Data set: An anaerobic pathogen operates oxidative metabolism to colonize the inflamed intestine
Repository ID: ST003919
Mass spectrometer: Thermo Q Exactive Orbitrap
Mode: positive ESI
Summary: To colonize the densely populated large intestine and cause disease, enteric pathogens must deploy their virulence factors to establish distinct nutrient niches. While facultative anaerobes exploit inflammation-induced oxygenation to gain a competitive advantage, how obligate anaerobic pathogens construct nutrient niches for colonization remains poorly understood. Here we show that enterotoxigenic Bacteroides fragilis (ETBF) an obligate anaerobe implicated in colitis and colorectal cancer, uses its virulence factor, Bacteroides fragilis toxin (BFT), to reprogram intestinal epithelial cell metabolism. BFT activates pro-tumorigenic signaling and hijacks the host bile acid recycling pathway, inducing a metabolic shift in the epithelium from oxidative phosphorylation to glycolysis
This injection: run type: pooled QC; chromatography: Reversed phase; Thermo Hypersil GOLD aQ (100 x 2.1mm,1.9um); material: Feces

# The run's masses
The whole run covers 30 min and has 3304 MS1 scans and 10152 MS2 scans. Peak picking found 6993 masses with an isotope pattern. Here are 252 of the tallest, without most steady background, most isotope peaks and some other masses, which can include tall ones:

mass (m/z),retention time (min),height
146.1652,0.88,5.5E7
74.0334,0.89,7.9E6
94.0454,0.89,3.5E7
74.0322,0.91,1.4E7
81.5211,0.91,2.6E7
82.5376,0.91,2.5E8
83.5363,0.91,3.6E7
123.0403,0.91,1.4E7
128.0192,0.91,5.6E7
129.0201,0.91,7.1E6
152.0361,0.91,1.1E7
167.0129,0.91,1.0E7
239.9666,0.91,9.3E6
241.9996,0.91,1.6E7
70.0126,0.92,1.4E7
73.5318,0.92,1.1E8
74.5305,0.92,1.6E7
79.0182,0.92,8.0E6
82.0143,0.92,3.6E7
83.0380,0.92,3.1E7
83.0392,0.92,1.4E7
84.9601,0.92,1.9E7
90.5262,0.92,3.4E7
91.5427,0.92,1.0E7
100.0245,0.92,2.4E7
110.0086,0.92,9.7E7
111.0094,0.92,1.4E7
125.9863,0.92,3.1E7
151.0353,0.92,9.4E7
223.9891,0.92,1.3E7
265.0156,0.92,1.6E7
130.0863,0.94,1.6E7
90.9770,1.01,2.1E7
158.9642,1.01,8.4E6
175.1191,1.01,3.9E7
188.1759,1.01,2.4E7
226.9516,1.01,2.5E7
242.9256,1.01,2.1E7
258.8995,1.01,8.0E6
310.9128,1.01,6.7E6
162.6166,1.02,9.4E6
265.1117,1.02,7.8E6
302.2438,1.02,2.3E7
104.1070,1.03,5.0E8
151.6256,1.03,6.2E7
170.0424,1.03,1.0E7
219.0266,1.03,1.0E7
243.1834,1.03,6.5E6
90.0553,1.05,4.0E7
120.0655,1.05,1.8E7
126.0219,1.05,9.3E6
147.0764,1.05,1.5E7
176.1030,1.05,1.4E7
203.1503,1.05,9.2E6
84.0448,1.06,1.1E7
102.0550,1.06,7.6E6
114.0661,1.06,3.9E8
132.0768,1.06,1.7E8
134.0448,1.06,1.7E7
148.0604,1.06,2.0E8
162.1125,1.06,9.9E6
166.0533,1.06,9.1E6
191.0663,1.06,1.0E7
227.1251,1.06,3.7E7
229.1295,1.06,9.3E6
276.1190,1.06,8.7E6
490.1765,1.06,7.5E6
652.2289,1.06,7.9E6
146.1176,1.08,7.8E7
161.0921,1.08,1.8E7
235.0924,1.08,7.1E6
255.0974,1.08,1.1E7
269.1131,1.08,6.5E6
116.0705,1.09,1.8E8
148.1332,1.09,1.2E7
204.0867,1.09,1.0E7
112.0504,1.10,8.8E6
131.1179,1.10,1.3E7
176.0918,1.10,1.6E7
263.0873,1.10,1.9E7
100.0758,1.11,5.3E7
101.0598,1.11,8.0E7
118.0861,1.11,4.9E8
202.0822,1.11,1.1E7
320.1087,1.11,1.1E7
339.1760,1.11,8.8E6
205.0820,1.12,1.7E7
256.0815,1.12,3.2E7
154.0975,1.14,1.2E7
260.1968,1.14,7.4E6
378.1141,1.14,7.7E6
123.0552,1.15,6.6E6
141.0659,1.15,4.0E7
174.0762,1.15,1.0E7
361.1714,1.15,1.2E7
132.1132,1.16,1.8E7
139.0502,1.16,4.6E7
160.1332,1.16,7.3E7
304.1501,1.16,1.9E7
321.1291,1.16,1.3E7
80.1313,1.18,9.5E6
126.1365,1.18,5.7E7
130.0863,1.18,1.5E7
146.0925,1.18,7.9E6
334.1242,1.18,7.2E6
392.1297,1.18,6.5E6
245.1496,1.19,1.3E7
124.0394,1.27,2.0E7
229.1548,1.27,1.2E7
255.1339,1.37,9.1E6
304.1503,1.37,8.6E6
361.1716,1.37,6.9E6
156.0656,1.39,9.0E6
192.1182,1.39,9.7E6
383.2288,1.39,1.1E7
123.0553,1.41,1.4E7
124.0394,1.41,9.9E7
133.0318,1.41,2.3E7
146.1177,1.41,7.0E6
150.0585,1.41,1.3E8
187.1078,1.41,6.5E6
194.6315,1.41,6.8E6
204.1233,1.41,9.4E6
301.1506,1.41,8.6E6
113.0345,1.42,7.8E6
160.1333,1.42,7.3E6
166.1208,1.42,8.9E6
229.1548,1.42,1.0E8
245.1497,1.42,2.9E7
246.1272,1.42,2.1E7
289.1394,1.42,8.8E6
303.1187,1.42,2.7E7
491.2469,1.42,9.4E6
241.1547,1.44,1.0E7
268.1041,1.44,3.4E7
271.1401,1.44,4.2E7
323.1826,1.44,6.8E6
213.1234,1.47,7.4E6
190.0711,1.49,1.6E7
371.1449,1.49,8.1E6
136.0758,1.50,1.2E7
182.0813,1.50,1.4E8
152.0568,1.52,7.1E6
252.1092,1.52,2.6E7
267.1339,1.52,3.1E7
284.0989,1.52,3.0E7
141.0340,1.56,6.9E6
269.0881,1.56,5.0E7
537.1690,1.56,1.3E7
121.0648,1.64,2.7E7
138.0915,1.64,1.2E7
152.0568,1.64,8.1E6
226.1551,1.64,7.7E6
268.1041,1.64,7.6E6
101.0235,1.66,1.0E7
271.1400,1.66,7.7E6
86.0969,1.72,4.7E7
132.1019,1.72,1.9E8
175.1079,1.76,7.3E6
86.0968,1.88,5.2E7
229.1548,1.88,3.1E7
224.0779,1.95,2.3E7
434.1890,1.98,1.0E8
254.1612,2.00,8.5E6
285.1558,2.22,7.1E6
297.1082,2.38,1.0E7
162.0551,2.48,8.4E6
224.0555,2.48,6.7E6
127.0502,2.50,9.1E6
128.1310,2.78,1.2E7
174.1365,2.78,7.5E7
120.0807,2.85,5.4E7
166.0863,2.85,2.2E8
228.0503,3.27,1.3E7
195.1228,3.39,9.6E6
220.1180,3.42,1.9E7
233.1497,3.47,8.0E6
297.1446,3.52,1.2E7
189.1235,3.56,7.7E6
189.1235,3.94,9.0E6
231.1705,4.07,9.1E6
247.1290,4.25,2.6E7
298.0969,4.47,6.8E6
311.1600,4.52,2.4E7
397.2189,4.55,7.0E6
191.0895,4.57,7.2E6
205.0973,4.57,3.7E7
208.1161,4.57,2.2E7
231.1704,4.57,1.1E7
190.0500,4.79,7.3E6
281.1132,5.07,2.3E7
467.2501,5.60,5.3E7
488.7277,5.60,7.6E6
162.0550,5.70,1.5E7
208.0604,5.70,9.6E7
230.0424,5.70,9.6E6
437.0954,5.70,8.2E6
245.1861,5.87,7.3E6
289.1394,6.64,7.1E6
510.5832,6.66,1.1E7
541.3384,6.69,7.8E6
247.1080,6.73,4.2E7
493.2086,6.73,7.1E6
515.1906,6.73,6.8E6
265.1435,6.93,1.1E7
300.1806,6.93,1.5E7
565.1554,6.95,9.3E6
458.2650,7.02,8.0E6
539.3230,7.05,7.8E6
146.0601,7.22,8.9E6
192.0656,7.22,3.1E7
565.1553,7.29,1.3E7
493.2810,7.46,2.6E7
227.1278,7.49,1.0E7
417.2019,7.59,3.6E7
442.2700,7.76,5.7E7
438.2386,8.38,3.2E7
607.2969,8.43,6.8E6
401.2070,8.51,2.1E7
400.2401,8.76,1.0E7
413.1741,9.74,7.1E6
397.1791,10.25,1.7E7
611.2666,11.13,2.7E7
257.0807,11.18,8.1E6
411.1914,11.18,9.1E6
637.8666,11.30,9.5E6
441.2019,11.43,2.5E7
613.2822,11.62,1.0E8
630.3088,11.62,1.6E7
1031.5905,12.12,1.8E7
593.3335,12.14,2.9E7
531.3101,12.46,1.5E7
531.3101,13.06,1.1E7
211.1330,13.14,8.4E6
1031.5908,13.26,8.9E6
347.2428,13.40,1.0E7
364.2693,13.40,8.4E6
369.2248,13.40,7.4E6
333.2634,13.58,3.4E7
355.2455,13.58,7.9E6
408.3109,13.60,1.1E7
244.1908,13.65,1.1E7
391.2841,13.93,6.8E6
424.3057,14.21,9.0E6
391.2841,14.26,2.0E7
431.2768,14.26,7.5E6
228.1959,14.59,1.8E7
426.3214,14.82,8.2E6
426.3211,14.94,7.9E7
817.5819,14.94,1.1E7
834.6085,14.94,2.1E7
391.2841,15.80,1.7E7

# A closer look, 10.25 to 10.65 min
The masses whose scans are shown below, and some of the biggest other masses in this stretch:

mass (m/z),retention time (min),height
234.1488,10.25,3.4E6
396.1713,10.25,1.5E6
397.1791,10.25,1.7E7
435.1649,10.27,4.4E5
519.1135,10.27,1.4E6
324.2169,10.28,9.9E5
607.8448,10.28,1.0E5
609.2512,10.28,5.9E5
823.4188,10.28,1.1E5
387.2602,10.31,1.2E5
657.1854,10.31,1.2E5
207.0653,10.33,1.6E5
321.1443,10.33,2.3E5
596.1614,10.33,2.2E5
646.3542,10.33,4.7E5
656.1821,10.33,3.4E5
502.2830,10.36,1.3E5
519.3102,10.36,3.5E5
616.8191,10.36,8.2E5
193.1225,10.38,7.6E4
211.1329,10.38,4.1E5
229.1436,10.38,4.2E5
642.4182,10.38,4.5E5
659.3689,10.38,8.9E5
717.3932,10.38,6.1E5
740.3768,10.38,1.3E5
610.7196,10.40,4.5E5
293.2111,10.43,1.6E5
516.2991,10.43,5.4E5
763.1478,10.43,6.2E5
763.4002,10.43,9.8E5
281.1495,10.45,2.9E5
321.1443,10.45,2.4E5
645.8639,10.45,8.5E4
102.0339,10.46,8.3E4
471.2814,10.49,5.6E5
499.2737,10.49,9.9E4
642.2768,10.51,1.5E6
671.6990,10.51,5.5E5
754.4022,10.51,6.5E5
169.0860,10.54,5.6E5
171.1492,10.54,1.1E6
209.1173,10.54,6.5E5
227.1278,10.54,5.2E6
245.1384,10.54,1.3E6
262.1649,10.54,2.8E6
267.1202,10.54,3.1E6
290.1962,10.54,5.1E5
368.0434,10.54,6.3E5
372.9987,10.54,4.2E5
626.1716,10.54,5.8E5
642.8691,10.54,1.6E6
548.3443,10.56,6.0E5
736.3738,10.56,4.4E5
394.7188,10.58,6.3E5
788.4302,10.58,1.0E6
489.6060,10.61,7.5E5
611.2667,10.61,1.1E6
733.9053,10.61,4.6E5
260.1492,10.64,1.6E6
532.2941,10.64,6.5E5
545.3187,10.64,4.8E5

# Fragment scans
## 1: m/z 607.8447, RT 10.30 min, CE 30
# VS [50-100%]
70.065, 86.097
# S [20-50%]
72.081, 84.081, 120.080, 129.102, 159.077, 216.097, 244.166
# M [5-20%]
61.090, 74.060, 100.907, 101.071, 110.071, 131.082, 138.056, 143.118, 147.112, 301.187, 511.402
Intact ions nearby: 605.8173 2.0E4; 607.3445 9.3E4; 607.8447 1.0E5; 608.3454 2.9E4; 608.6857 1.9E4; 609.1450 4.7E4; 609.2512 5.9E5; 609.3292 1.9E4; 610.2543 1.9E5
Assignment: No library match. No formula scored well. Low-mass fragments fit 159.077 C6H11N2O3+, 143.118 C7H15N2O+, 138.056 C7H8NO2+, 131.082 C5H11N2O2+, 129.102 C6H13N2O+, 120.080 C8H10N+, 110.071 C5H8N3+, 101.071 C4H9N2O+, 86.097 C5H12N+, 84.081 C5H10N+, 74.060 C3H8NO+, 72.081 C4H10N+, 70.065 C4H8N+. The spectrum may be mixed.

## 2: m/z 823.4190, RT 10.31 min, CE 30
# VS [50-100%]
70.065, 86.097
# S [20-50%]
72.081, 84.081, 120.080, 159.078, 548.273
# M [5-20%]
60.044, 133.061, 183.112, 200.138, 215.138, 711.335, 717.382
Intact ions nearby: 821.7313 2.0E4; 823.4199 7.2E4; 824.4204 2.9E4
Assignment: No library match. No formula scored well. Low-mass fragments fit 86.097 C5H12N+, 84.081 C5H10N+, 72.081 C4H10N+, 70.065 C4H8N+, 60.044 C2H6NO+.

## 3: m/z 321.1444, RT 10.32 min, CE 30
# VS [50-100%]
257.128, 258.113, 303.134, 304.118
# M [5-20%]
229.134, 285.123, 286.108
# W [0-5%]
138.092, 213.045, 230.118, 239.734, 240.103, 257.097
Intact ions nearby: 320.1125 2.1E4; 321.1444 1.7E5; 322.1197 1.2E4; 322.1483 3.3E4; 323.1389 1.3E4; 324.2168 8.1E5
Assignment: Composition C16H21N2O5+; not identified further. Estimated probability 1.00.
Assigned peaks: m/z 138.092 C8H12NO+ | m/z 229.134 C14H17N2O+ loss of C2H4O4 | m/z 240.103 C15H14NO2+ | m/z 257.128 C15H17N2O2+ loss of CH2O2 + H2O | m/z 258.113 C15H16NO3+ loss of CH5NO2 | m/z 285.123 C16H17N2O3+ loss of 2 H2O | m/z 286.108 C16H16NO4+ loss of H2O + NH3 | m/z 303.134 C16H19N2O4+ loss of H2O | m/z 304.118 C16H18NO5+ loss of NH3

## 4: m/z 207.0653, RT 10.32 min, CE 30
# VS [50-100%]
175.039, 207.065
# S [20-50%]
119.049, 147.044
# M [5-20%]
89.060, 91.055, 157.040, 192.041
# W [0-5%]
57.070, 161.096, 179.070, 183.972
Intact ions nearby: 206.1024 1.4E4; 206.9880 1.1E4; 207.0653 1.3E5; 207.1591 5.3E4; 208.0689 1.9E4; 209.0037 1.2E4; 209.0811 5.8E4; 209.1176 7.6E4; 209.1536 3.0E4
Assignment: Composition C11H11O4+; not identified further. Estimated probability 1.00. Likely class: Cinnamic acids and derivatives.
Assigned peaks: m/z 91.055 C7H7+ | m/z 119.049 C8H7O+ loss of C3H4O3 | m/z 147.044 C9H7O2+ loss of C2H4O2 | m/z 175.039 C10H7O3+ loss of CH4O | m/z 179.070 C10H11O3+ loss of CO | m/z 207.065 C11H11O4+ (precursor)

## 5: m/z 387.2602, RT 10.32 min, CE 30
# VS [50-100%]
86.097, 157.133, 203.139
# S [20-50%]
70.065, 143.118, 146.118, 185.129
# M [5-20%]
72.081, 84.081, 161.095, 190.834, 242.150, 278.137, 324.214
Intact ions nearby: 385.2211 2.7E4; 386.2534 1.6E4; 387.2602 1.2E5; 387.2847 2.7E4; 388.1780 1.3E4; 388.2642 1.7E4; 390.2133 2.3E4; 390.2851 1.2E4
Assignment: Ion C18H35N4O5+, likely [M+H]+ of C18H34N4O5; structure open. Estimated probability 0.99. Likely class: Polypeptides.
Assigned peaks: m/z 70.065 C4H8N+ | m/z 72.081 C4H10N+ | m/z 84.081 C5H10N+ | m/z 86.097 C5H12N+ | m/z 143.118 C7H15N2O+ | m/z 146.118 C7H16NO2+ | m/z 157.133 C8H17N2O+ | m/z 161.095 C9H11N3+• | m/z 185.129 C9H17N2O2+ | m/z 203.139 C9H19N2O3+ | m/z 242.150 C11H20N3O3+

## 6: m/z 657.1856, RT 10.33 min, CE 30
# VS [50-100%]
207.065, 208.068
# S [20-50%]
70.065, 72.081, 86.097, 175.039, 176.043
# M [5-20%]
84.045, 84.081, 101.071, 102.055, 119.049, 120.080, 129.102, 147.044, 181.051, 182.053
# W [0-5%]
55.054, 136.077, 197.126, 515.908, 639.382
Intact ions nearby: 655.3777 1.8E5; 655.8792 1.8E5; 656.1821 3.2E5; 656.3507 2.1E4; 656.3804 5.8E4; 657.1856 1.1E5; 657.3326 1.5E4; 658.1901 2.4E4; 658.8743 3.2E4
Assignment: Ion formula probably C28H34NO17+. The selected precursor is its M+1 isotope peak. Estimated probability 0.76.

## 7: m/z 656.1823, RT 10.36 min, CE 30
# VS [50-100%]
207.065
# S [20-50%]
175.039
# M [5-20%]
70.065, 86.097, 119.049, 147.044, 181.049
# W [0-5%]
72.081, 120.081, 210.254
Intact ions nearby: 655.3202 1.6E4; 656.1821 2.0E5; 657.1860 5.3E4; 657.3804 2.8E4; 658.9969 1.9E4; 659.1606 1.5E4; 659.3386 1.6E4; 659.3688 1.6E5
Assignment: Composition C28H34NO17+; not identified further. Estimated probability 0.96. Likely class: Organooxygen compounds.
Assigned peaks: m/z 119.049 C8H7O+ | m/z 147.044 C9H7O2+ | m/z 175.039 C10H7O3+ | m/z 181.049 C9H9O4+ | m/z 207.065 C11H11O4+

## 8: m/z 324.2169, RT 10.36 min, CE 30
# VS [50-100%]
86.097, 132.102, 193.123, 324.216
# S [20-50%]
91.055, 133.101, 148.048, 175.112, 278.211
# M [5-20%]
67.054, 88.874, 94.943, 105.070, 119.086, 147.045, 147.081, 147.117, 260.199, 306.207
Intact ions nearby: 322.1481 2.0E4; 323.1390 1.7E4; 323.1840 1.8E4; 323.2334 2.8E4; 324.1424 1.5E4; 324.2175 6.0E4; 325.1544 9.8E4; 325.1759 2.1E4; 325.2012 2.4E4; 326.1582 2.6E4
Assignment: Composition C18H30NO4+; not identified further. Estimated probability 1.00. Likely class: Carboxylic acids and derivatives.
Assigned peaks: m/z 67.054 C5H7+ | m/z 86.097 C5H12N+ | m/z 91.055 C7H7+ | m/z 105.070 C8H9+ | m/z 119.086 C9H11+ | m/z 132.102 C6H14NO2+ | m/z 133.101 C10H13+ | m/z 147.045 C9H7O2+ | m/z 147.081 C10H11O+ | m/z 147.117 C11H15+ | m/z 175.112 C12H15O+ | m/z 193.123 C12H17O2+ | m/z 278.211 C17H28NO2+ loss of CH2O2 | m/z 306.207 C18H28NO3+ loss of H2O | m/z 324.216 C18H30NO4+ (precursor)

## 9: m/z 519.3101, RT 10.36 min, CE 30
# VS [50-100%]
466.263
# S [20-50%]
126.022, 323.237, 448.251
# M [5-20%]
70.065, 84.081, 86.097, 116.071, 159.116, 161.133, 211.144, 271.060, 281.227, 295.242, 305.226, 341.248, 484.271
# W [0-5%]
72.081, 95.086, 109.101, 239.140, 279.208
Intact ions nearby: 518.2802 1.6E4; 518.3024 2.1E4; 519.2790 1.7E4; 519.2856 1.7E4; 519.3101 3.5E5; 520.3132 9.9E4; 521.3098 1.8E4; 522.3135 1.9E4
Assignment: Ion C25H47N2O7S+, likely [M+NH4]+ of C25H43NO7S; structure open. Estimated probability 0.94. Likely class: Steroids and steroid derivatives.
Assigned peaks: m/z 70.065 C4H8N+ | m/z 72.081 C4H10N+ | m/z 84.081 C5H10N+ | m/z 86.097 C5H12N+ | m/z 95.086 C7H11+ | m/z 109.101 C8H13+ | m/z 116.071 C5H10NO2+ | m/z 126.022 C2H8NO3S+ | m/z 159.116 C12H15+ | m/z 161.133 C12H17+ | m/z 211.144 C11H19N2O2+ | m/z 281.227 C21H29+ | m/z 295.242 C22H31+ | m/z 341.248 C23H33O2+ | m/z 448.251 C25H38NO4S+ | m/z 466.263 C25H40NO5S+ loss of 2 H2O + NH3
Chance of each structure for C25H43NO7S [M+NH4]+: CC(CC(=O)NCCS(=O)(=O)O)C1CCC2C3C(O)C(O)C4CC(O)CCC4(C)C3CCC12C (in silico), p=0.15 | CC(CC(=O)NCCS(=O)(=O)O)C1CCC2C3C(O)CC4CC(O)CCC4(C)C3CC(O)C12C, p=0.05 | not listed, p=0.80

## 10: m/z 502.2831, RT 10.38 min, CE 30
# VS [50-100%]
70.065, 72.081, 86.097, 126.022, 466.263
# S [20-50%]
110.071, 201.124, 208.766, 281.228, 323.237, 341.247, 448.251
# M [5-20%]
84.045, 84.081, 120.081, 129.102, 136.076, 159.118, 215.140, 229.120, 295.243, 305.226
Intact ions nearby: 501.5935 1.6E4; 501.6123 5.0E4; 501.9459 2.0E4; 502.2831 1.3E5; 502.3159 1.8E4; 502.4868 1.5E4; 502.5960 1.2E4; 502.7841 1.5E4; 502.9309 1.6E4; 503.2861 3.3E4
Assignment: Appears at about the same time as scan 9, and together they fit one molecule, C25H43NO7S, as [M+NH4]+ there and [M+H]+ here. That would make the ion C25H44NO7S+.
Assigned peaks: m/z 70.065 C4H8N+ | m/z 72.081 C4H10N+ | m/z 84.045 C4H6NO+ | m/z 84.081 C5H10N+ | m/z 86.097 C5H12N+ | m/z 120.081 C8H10N+ | m/z 126.022 C2H8NO3S+ | m/z 136.076 C8H10NO+ | m/z 305.226 C23H29+ | m/z 323.237 C23H31O+ | m/z 341.247 C23H33O2+ | m/z 448.251 C25H38NO4S+ loss of 3 H2O | m/z 466.263 C25H40NO5S+ loss of 2 H2O

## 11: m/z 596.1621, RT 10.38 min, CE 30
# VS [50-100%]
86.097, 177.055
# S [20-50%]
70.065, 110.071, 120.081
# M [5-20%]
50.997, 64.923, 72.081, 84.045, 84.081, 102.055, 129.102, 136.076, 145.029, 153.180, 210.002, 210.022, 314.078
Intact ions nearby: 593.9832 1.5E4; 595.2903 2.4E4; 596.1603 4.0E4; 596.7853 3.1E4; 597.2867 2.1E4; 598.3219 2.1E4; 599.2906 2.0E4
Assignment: Composition C26H30NO15+; not identified further. Estimated probability 0.96.
Assigned peaks: m/z 145.029 C9H5O2+ | m/z 177.055 C10H9O3+

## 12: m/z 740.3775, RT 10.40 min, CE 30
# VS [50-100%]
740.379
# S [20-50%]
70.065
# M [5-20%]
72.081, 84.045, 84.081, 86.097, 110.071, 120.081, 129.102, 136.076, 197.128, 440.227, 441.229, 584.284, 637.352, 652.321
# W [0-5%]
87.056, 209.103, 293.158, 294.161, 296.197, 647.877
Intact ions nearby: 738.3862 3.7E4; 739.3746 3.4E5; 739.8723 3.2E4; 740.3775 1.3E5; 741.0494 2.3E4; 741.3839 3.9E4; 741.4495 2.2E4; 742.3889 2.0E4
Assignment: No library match. No formula scored well. Low-mass fragments fit 136.076 C8H10NO+, 129.102 C6H13N2O+, 120.081 C8H10N+, 110.071 C5H8N3+, 87.056 C3H7N2O+, 86.097 C5H12N+, 84.081 C5H10N+, 84.045 C4H6NO+, 72.081 C4H10N+, 70.065 C4H8N+.

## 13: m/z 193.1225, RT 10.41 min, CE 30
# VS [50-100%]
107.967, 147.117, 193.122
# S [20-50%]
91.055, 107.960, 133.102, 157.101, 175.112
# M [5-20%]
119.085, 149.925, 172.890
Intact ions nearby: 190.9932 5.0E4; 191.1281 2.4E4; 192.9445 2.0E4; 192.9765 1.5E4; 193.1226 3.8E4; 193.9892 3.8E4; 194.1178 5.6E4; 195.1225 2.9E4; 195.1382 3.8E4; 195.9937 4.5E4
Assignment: Composition C12H17O2+; not identified further. Estimated probability 0.98.
Assigned peaks: m/z 91.055 C7H7+ | m/z 119.085 C9H11+ loss of C3H6O2 | m/z 133.102 C10H13+ loss of C2H4O2 | m/z 147.117 C11H15+ loss of CH2O2 | m/z 157.101 C12H13+ loss of 2 H2O | m/z 175.112 C12H15O+ loss of H2O | m/z 193.122 C12H17O2+ (precursor)
Chance of each structure for C12H16O2 [M+H]+: 9-ethylidene-3-oxatricyclo[6.2.1.02,7]undecan-4-one, CC=C1CC2CC1C1CCC(=O)OC21, p=0.07 | CC12CCCCC13CC(=O)C=C3CO2, p=0.07 | CCC1(C)C2OC(=O)C3C=CCCC321, p=0.06 | 6,9-bis(ethenyl)-1-oxaspiro[4.4]nonan-2-one, C=CC1CCC(C=C)C12CCC(=O)O2, p=0.05 | 2,6-dimethyl-4-oxatricyclo[5.2.2.02,6]undec-8-en-3-one, CC12COC(=O)C1(C)C1C=CC2CC1, p=0.04 | not listed, p=0.71

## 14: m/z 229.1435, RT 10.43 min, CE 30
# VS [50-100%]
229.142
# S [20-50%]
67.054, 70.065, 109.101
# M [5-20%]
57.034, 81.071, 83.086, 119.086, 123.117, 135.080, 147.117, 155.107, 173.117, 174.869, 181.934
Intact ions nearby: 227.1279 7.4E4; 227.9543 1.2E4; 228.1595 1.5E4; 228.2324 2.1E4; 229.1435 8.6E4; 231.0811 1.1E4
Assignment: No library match. No formula scored well. Precursor loses C6H10O4 to 83.086. Low-mass fragments fit 173.117 C9H17O3+, 155.107 C9H15O2+, 123.117 C9H15+, 109.101 C8H13+, 83.086 C6H11+, 70.065 C4H8N+, 67.054 C5H7+, 57.034 C3H5O+.

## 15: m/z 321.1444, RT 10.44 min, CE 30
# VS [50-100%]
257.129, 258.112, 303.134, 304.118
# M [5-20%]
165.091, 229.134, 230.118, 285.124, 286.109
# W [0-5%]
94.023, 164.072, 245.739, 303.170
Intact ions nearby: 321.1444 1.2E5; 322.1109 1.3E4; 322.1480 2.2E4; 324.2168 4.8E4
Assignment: Composition C16H21N2O5+; not identified further. Estimated probability 1.00.
Assigned peaks: m/z 165.091 C10H13O2+ | m/z 229.134 C14H17N2O+ loss of C2H4O4 | m/z 230.118 C14H16NO2+ loss of C2H5NO3 | m/z 257.129 C15H17N2O2+ loss of CH2O2 + H2O | m/z 258.112 C15H16NO3+ loss of CH5NO2 | m/z 285.124 C16H17N2O3+ loss of 2 H2O | m/z 286.109 C16H16NO4+ loss of H2O + NH3 | m/z 303.134 C16H19N2O4+ loss of H2O | m/z 304.118 C16H18NO5+ loss of NH3

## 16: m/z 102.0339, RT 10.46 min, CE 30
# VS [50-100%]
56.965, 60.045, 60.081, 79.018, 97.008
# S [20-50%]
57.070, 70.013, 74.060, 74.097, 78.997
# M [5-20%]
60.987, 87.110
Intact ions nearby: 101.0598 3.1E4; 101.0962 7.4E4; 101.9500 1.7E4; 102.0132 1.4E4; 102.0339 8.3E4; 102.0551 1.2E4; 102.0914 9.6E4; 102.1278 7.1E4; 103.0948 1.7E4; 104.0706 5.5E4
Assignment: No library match. No formula scored well. The spectrum may be mixed.

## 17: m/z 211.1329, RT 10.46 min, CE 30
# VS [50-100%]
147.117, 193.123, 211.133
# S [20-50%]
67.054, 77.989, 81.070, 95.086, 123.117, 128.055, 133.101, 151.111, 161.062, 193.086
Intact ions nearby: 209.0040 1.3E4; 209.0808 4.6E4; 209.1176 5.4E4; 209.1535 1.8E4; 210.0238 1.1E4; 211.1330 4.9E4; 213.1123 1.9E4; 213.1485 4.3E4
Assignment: Composition C12H19O3+; not identified further. Estimated probability 1.00.
Assigned peaks: m/z 67.054 C5H7+ | m/z 81.070 C6H9+ | m/z 95.086 C7H11+ | m/z 123.117 C9H15+ loss of C3H4O3 | m/z 133.101 C10H13+ loss of C2H6O3 | m/z 147.117 C11H15+ loss of CH2O2 + H2O | m/z 193.123 C12H17O2+ loss of H2O | m/z 211.133 C12H19O3+ (precursor)

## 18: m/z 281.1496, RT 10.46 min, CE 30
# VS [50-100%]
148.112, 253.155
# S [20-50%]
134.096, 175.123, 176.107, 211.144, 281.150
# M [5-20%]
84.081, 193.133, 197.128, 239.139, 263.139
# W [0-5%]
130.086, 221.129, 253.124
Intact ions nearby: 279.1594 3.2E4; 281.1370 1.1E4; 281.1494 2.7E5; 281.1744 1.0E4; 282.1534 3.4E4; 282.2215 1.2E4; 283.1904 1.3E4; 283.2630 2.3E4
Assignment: Ion C14H21N2O4+, likely [M+H]+ of C14H20N2O4; structure open. Estimated probability 0.79.
Assigned peaks: m/z 84.081 C5H10N+ | m/z 134.096 C9H12N+ | m/z 148.112 C10H14N+ | m/z 175.123 C11H15N2+ | m/z 176.107 C11H14NO+ | m/z 193.133 C11H17N2O+ loss of C3H4O3 | m/z 197.128 C10H17N2O2+ loss of C4H4O2 | m/z 211.144 C11H19N2O2+ loss of C3H2O2 | m/z 221.129 C12H17N2O2+ loss of C2H4O2 | m/z 239.139 C12H19N2O3+ loss of C2H2O | m/z 253.155 C13H21N2O3+ loss of CO | m/z 263.139 C14H19N2O3+ loss of H2O | m/z 281.150 C14H21N2O4+ (precursor)
Chance of each structure for C14H20N2O4 [M+H]+: CC(=O)NC(CCCCn1c(C)ccc1C=O)C(=O)O (in silico), p=0.17 | not listed, p=0.83

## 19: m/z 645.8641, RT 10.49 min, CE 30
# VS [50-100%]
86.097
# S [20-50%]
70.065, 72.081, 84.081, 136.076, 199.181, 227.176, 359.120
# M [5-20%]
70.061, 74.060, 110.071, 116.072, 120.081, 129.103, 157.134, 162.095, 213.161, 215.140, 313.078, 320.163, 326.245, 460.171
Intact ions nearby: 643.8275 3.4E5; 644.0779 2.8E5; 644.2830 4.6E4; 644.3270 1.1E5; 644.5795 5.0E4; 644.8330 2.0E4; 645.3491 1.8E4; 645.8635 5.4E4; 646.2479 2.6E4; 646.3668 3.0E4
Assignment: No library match. No formula scored well. Low-mass fragments fit 136.076 C8H10NO+, 129.103 C6H13N2O+, 110.071 C5H8N3+, 86.097 C5H12N+, 84.081 C5H10N+, 74.060 C3H8NO+, 72.081 C4H10N+, 70.065 C4H8N+. The spectrum may be mixed.

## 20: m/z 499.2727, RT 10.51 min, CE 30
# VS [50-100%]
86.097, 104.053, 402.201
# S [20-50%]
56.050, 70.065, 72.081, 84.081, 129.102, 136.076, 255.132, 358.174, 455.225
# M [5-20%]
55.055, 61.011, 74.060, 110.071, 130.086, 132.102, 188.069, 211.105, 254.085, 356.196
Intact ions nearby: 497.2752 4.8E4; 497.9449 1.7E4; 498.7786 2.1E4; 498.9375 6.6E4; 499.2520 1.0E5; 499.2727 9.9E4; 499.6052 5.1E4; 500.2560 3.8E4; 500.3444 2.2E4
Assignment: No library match. No formula scored well. Low-mass fragments fit 136.076 C8H10NO+, 132.102 C6H14NO2+, 130.086 C6H12NO2+, 129.102 C6H13N2O+, 110.071 C5H8N3+, 86.097 C5H12N+, 84.081 C5H10N+, 74.060 C3H8NO+, 72.081 C4H10N+, 70.065 C4H8N+, 56.050 C3H6N+. The spectrum may be mixed.

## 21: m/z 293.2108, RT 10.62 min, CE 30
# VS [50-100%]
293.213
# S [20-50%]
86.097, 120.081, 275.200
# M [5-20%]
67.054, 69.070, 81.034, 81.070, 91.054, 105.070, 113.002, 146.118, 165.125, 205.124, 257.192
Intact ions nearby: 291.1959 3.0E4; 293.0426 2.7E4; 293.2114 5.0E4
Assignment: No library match. No formula scored well. Precursor loses H2O to 275.200. Low-mass fragments fit 105.070 C8H9+, 91.054 C7H7+, 86.097 C5H12N+, 81.070 C6H9+, 81.034 C5H5O+, 69.070 C5H9+, 67.054 C5H7+.

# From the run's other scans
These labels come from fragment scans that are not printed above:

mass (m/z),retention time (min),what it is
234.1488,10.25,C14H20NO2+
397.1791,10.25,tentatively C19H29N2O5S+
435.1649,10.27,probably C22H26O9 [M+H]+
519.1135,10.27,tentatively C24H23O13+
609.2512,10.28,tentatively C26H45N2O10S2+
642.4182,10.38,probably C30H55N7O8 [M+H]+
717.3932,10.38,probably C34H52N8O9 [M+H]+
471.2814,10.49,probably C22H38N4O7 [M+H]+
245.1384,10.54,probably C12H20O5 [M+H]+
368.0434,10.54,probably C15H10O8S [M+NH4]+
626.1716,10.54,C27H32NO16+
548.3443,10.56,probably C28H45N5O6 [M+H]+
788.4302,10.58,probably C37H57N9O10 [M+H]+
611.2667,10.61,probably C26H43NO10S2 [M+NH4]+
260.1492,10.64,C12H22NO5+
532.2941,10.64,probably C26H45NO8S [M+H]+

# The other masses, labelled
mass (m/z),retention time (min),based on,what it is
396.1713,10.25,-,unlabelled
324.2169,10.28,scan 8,C18H30NO4+
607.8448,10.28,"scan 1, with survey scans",probably an isotope peak of 607.3433
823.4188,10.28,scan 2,unlabelled
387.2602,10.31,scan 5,probably C18H34N4O5 [M+H]+
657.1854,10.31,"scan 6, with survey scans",probably an isotope peak of 656.1821
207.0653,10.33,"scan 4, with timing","C11H11O4+, probably an in-source fragment of the molecule that gives 656.1821 (C28H34NO17+)"
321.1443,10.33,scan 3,C16H21N2O5+
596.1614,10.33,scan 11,C26H30NO15+
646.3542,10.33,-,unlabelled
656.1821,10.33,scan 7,C28H34NO17+
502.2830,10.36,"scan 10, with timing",probably [M+H]+ of the molecule that gives 519.3102 (C25H43NO7S)
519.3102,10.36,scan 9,probably C25H43NO7S [M+NH4]+
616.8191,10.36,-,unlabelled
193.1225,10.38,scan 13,C12H17O2+
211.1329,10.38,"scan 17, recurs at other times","C12H19O3+ (perhaps background, or a peak's tail)"
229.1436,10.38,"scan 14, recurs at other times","unlabelled (perhaps background, or a peak's tail)"
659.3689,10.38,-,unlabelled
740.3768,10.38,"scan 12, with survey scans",probably an isotope peak of 739.3751
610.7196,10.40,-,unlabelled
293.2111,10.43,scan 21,unlabelled
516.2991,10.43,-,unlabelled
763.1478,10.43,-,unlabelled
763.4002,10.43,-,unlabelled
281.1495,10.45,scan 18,probably C14H20N2O4 [M+H]+
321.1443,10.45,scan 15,C16H21N2O5+
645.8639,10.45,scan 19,unlabelled
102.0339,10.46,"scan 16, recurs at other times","unlabelled (perhaps background, or a peak's tail)"
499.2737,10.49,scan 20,unlabelled
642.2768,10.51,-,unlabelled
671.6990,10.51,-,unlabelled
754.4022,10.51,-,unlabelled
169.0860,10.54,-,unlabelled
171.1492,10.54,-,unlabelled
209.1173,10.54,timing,probably [M+H-2H2O]+ of the molecule that gives 245.1384 (C12H20O5)
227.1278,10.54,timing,probably [M+H-H2O]+ of the molecule that gives 245.1384 (C12H20O5)
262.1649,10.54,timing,probably [M+NH4]+ of the molecule that gives 245.1384 (C12H20O5)
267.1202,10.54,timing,probably [M+Na]+ of the molecule that gives 245.1384 (C12H20O5)
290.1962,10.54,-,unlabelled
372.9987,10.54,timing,probably [M+Na]+ of the molecule that gives 368.0434 (C15H10O8S)
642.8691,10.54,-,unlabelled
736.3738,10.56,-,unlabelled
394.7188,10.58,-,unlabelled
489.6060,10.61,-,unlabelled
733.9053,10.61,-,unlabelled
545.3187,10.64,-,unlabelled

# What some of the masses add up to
- At 10.36 min, 2 masses probably come from one molecule, C25H43NO7S: 519.3102 [M+NH4]+ and 502.2830 [M+H]+.
- At 10.54 min, 5 masses probably come from one molecule, C12H20O5: 245.1384 [M+H]+, 267.1202 [M+Na]+, 262.1649 [M+NH4]+, 227.1278 [M+H-H2O]+ and 209.1173 [M+H-2H2O]+.
- At 10.54 min, 2 masses probably come from one molecule, C15H10O8S: 368.0434 [M+NH4]+ and 372.9987 [M+Na]+.